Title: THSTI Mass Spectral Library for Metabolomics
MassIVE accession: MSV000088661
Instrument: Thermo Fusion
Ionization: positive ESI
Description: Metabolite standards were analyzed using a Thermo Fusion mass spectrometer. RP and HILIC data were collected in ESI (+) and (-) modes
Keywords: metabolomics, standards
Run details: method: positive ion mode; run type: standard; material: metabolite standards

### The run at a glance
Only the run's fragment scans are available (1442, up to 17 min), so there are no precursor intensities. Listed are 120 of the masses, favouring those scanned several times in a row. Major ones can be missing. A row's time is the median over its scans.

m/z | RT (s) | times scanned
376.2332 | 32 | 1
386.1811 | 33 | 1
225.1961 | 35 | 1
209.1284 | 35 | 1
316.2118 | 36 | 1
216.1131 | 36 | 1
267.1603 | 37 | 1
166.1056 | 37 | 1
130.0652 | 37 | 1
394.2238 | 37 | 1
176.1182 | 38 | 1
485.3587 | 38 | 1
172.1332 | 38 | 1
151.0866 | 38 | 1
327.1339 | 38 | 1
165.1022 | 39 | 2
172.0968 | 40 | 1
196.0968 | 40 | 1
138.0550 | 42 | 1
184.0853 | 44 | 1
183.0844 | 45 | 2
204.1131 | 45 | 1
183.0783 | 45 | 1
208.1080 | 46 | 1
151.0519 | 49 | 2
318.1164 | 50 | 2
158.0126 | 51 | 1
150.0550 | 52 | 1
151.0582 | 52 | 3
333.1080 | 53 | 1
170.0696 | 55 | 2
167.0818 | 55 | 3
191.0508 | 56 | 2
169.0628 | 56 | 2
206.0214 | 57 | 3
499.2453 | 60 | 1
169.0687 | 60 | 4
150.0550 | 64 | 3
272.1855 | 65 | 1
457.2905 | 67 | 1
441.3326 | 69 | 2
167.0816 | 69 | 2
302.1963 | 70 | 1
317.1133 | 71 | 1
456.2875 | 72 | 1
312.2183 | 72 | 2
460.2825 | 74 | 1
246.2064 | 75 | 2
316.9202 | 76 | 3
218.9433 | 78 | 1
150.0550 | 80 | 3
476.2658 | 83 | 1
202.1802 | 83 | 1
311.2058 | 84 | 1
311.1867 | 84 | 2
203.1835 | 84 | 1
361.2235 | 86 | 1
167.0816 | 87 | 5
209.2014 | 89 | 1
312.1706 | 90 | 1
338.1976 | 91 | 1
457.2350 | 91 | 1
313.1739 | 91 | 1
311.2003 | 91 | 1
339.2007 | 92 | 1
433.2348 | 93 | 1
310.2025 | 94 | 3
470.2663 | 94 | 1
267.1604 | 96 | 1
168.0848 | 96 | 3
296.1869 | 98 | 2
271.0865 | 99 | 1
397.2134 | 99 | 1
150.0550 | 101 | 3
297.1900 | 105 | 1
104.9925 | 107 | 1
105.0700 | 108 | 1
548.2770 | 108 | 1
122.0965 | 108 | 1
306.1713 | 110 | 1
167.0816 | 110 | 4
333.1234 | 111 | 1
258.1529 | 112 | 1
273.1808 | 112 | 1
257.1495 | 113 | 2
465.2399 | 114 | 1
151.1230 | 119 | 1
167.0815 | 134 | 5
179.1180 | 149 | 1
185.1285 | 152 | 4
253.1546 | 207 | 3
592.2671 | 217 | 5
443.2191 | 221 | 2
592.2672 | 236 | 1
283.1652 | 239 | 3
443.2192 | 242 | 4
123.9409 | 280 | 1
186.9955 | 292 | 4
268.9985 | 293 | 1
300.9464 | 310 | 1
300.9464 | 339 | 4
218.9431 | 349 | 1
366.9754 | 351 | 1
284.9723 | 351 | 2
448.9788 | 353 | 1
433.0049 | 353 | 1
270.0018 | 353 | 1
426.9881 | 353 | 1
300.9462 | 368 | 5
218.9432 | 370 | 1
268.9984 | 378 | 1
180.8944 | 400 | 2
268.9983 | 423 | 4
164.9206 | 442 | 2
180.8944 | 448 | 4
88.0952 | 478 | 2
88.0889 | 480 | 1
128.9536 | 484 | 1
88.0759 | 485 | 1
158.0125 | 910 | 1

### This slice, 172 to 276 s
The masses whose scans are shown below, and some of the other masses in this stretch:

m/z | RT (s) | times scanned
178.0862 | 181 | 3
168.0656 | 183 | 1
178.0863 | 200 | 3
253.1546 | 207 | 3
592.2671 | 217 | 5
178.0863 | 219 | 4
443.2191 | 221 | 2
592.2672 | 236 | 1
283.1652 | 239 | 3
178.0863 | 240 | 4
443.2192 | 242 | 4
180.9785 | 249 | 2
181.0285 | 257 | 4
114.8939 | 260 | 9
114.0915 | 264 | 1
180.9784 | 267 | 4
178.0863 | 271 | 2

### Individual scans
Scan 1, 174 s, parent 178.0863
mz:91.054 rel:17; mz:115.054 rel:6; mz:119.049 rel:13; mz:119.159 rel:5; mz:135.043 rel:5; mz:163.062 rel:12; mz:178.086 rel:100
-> The ion is C10H12NO2+. Estimated probability 0.99.
Peak formulas, by exact mass: 91.054 C7H7+ loss of C3H5NO2 | 115.054 C9H7+ loss of CH5NO2 | 119.049 C8H7O+ loss of C2H5NO | 135.043 C8H7O2+ loss of C2H5N | 163.062 C9H9NO2+• | 178.086 C10H12NO2+ (precursor)

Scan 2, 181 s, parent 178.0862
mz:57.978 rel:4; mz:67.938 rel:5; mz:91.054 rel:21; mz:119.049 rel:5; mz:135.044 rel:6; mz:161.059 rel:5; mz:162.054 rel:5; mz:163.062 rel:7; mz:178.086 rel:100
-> The ion is C10H12NO2+. Estimated probability 0.99.
Peak formulas, by exact mass: 91.054 C7H7+ loss of C3H5NO2 | 119.049 C8H7O+ loss of C2H5NO | 135.044 C8H7O2+ loss of C2H5N | 161.059 C10H9O2+ loss of NH3 | 162.054 C9H8NO2+ loss of CH4 | 163.062 C9H9NO2+• | 178.086 C10H12NO2+ (precursor)

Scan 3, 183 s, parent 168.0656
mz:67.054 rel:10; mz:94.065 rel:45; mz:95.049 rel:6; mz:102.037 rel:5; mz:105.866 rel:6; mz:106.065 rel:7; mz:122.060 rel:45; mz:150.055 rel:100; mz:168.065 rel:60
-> Ion C8H10NO3+, likely [M+H]+ of C8H9NO3; structure open. Estimated probability 0.99. Likely class: Pyridines and derivatives.
Peak formulas, by exact mass: 67.054 C5H7+ loss of C3H3NO3 | 94.065 C6H8N+ loss of C2H2O3 | 95.049 C6H7O+ loss of C2H3NO2 | 106.065 C7H8N+ loss of CH2O3 | 122.060 C7H8NO+ loss of CH2O2 | 150.055 C8H8NO2+ loss of H2O | 168.065 C8H10NO3+ (precursor)
Structure candidates for C8H9NO3 [M+H]+, most likely first: 0.15 Pyridoxal, Cc1ncc(CO)c(C=O)c1O | 0.85 not listed

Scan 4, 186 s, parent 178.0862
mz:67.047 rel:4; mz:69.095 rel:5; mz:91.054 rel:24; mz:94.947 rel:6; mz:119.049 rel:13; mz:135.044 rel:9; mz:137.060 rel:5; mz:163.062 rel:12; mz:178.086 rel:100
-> The ion is C10H12NO2+. Estimated probability 0.99.
Peak formulas, by exact mass: 91.054 C7H7+ loss of C3H5NO2 | 119.049 C8H7O+ loss of C2H5NO | 135.044 C8H7O2+ loss of C2H5N | 137.060 C8H9O2+ loss of C2H3N | 163.062 C9H9NO2+• | 178.086 C10H12NO2+ (precursor)

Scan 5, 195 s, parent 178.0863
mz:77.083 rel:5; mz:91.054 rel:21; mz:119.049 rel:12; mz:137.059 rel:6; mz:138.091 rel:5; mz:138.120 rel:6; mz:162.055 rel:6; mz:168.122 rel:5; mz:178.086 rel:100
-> The ion is C10H12NO2+. Estimated probability 1.00.
Peak formulas, by exact mass: 91.054 C7H7+ loss of C3H5NO2 | 119.049 C8H7O+ loss of C2H5NO | 137.059 C8H9O2+ loss of C2H3N | 162.055 C9H8NO2+ loss of CH4 | 178.086 C10H12NO2+ (precursor)
Structure candidates for C10H13NO3 [M+H-H2O]+, most likely first: 0.29 N-Acetyldopamine, CC(=O)NCCc1ccc(O)c(O)c1 | 0.71 not listed

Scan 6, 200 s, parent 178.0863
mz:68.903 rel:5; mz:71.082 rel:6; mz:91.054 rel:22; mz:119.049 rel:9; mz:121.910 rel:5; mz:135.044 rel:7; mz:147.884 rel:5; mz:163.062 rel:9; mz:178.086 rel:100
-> The ion is C10H12NO2+. Estimated probability 0.99.
Peak formulas, by exact mass: 91.054 C7H7+ loss of C3H5NO2 | 119.049 C8H7O+ loss of C2H5NO | 135.044 C8H7O2+ loss of C2H5N | 163.062 C9H9NO2+• | 178.086 C10H12NO2+ (precursor)

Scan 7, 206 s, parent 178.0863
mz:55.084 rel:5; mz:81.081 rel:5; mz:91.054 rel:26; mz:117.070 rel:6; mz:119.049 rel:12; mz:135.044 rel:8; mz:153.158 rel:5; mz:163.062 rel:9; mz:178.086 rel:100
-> The ion is C10H12NO2+. Estimated probability 0.99.
Peak formulas, by exact mass: 91.054 C7H7+ loss of C3H5NO2 | 117.070 C9H9+ loss of CH3NO2 | 119.049 C8H7O+ loss of C2H5NO | 135.044 C8H7O2+ loss of C2H5N | 163.062 C9H9NO2+• | 178.086 C10H12NO2+ (precursor)

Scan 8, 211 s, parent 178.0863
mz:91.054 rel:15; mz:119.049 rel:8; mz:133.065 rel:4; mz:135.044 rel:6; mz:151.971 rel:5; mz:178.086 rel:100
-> The ion is C10H12NO2+. Estimated probability 0.99.
Peak formulas, by exact mass: 91.054 C7H7+ loss of C3H5NO2 | 119.049 C8H7O+ loss of C2H5NO | 133.065 C9H9O+ loss of CH3NO | 135.044 C8H7O2+ loss of C2H5N | 178.086 C10H12NO2+ (precursor)

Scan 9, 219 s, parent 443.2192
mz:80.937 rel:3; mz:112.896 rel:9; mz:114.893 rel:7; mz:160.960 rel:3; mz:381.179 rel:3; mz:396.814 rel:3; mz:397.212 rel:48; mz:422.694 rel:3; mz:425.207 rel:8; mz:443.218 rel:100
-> Tentative formulas, best first: C24H31N2O6+ 0.30. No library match.

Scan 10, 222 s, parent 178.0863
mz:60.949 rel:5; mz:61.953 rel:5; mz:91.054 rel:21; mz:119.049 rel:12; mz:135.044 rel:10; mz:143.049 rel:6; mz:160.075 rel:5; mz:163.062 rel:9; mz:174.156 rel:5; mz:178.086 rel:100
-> The ion is C10H12NO2+. Estimated probability 0.99.
Peak formulas, by exact mass: 91.054 C7H7+ loss of C3H5NO2 | 119.049 C8H7O+ loss of C2H5NO | 135.044 C8H7O2+ loss of C2H5N | 143.049 C10H7O+ loss of H2O + NH3 | 178.086 C10H12NO2+ (precursor)

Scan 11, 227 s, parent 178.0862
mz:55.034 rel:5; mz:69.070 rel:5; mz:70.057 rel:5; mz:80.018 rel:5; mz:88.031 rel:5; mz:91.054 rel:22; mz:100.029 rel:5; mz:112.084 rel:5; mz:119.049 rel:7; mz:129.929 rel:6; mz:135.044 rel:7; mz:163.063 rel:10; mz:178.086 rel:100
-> Ion C10H12NO2+, likely [M+H]+ of C10H11NO2; structure open. Estimated probability 0.85.
Peak formulas, by exact mass: 69.070 C5H9+ loss of C5H3NO2 | 88.031 C7H4+• | 91.054 C7H7+ loss of C3H5NO2 | 119.049 C8H7O+ loss of C2H5NO | 135.044 C8H7O2+ loss of C2H5N | 163.063 C9H9NO2+• | 178.086 C10H12NO2+ (precursor)

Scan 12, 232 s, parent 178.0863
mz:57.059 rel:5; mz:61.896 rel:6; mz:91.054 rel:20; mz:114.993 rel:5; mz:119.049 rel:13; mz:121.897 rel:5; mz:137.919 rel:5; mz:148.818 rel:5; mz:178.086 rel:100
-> The ion is C10H12NO2+. Estimated probability 1.00.
Peak formulas, by exact mass: 91.054 C7H7+ loss of C3H5NO2 | 119.049 C8H7O+ loss of C2H5NO | 178.086 C10H12NO2+ (precursor)

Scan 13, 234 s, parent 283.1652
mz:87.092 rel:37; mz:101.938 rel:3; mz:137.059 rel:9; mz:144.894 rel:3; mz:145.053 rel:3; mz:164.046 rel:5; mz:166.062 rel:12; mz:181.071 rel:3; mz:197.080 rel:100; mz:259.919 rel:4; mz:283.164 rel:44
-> Ion C14H23N2O4+, likely [M+H]+ of C14H22N2O4; structure open. Estimated probability 0.98.
Peak formulas, by exact mass: 87.092 C4H11N2+ loss of C10H12O4 | 137.059 C8H9O2+ loss of C6H14N2O2 | 166.062 C9H10O3+• | 197.080 C10H13O4+ loss of C4H10N2 | 283.164 C14H23N2O4+ (precursor)

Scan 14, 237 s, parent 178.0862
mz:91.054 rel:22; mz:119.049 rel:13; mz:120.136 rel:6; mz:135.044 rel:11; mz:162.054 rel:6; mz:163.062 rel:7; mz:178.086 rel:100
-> The ion is C10H12NO2+. Estimated probability 0.99.
Peak formulas, by exact mass: 91.054 C7H7+ loss of C3H5NO2 | 119.049 C8H7O+ loss of C2H5NO | 135.044 C8H7O2+ loss of C2H5N | 163.062 C9H9NO2+• | 178.086 C10H12NO2+ (precursor)

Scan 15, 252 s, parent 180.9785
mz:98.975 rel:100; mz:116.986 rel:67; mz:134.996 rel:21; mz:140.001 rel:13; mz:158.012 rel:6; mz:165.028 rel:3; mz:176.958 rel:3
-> Reads as inorganic or metal-containing ion. Estimated probability 0.80.

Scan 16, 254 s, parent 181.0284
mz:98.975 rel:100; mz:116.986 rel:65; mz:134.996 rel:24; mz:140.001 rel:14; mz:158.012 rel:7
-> Reads as calcium adduct ion (CaC6H9N2O2+). Estimated probability 0.89.

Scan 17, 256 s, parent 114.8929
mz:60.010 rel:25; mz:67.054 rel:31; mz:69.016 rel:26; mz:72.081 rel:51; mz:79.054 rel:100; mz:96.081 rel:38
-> No formula scored well. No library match.

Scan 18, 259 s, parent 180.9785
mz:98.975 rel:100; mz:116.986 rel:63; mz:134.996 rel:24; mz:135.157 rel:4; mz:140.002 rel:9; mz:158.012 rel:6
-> Reads as inorganic or metal-containing ion. Estimated probability 0.80.

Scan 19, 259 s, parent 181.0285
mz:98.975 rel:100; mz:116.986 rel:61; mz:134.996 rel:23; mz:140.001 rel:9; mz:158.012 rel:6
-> Reads as calcium adduct ion (CaC6H9N2O2+). Estimated probability 0.89.

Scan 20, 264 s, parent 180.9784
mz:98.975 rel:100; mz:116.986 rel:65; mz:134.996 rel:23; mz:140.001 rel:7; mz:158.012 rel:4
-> Reads as inorganic or metal-containing ion. Estimated probability 0.80.

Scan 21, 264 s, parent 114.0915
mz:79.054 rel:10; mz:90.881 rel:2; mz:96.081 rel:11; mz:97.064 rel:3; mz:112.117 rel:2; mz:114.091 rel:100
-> The ion is C6H12NO+. Estimated probability 1.00.
Peak formulas, by exact mass: 79.054 C6H7+ loss of H2O + NH3 | 96.081 C6H10N+ loss of H2O | 97.064 C6H9O+ loss of NH3 | 114.091 C6H12NO+ (precursor)

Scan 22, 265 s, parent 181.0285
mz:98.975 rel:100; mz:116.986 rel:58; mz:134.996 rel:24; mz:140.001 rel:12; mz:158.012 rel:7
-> Reads as calcium adduct ion (CaC6H9N2O2+). Estimated probability 0.89.

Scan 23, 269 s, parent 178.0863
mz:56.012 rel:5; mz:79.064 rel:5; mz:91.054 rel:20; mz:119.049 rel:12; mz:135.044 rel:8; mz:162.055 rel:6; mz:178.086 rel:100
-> The ion is C10H12NO2+. Estimated probability 0.99.
Peak formulas, by exact mass: 91.054 C7H7+ loss of C3H5NO2 | 119.049 C8H7O+ loss of C2H5NO | 135.044 C8H7O2+ loss of C2H5N | 162.055 C9H8NO2+ loss of CH4 | 178.086 C10H12NO2+ (precursor)

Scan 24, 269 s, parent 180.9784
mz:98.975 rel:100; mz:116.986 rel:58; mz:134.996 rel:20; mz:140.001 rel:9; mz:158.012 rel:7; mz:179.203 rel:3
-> Reads as inorganic or metal-containing ion. Estimated probability 0.80.

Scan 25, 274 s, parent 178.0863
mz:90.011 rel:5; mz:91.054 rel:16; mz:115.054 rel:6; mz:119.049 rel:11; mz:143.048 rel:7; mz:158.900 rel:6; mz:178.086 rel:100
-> The ion is C10H12NO2+. Estimated probability 1.00.
Peak formulas, by exact mass: 91.054 C7H7+ loss of C3H5NO2 | 115.054 C9H7+ loss of CH5NO2 | 119.049 C8H7O+ loss of C2H5NO | 143.048 C10H7O+ loss of H2O + NH3 | 178.086 C10H12NO2+ (precursor)

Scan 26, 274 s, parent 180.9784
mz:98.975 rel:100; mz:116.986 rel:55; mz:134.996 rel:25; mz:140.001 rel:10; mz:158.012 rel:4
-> Reads as inorganic or metal-containing ion. Estimated probability 0.80.

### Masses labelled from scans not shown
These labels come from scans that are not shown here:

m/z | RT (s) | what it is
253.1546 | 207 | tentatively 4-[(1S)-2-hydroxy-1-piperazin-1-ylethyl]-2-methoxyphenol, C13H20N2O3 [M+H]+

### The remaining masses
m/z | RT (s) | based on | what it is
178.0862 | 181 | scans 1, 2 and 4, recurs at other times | C10H12NO2+ (perhaps background, or a peak's tail)
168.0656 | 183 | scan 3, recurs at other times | probably C8H9NO3 [M+H]+ (perhaps background, or a peak's tail)
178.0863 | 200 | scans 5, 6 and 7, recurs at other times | C10H12NO2+ (perhaps background, or a peak's tail)
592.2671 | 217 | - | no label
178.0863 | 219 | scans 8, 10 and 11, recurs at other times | probably C10H11NO2 [M+H]+ (perhaps background, or a peak's tail)
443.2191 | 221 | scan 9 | no label
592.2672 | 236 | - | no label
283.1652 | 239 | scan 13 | probably C14H22N2O4 [M+H]+
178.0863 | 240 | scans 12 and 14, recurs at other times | C10H12NO2+ (perhaps background, or a peak's tail)
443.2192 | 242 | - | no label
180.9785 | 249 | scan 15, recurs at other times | probably an inorganic or metal-containing ion (perhaps background, or a peak's tail)
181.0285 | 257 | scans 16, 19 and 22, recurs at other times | probably a calcium adduct ion (perhaps background, or a peak's tail)
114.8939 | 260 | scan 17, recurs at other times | no label (perhaps background, or a peak's tail)
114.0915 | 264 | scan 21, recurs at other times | C6H12NO+ (perhaps background, or a peak's tail)
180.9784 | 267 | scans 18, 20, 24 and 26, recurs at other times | probably an inorganic or metal-containing ion (perhaps background, or a peak's tail)
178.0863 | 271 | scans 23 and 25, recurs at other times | C10H12NO2+ (perhaps background, or a peak's tail)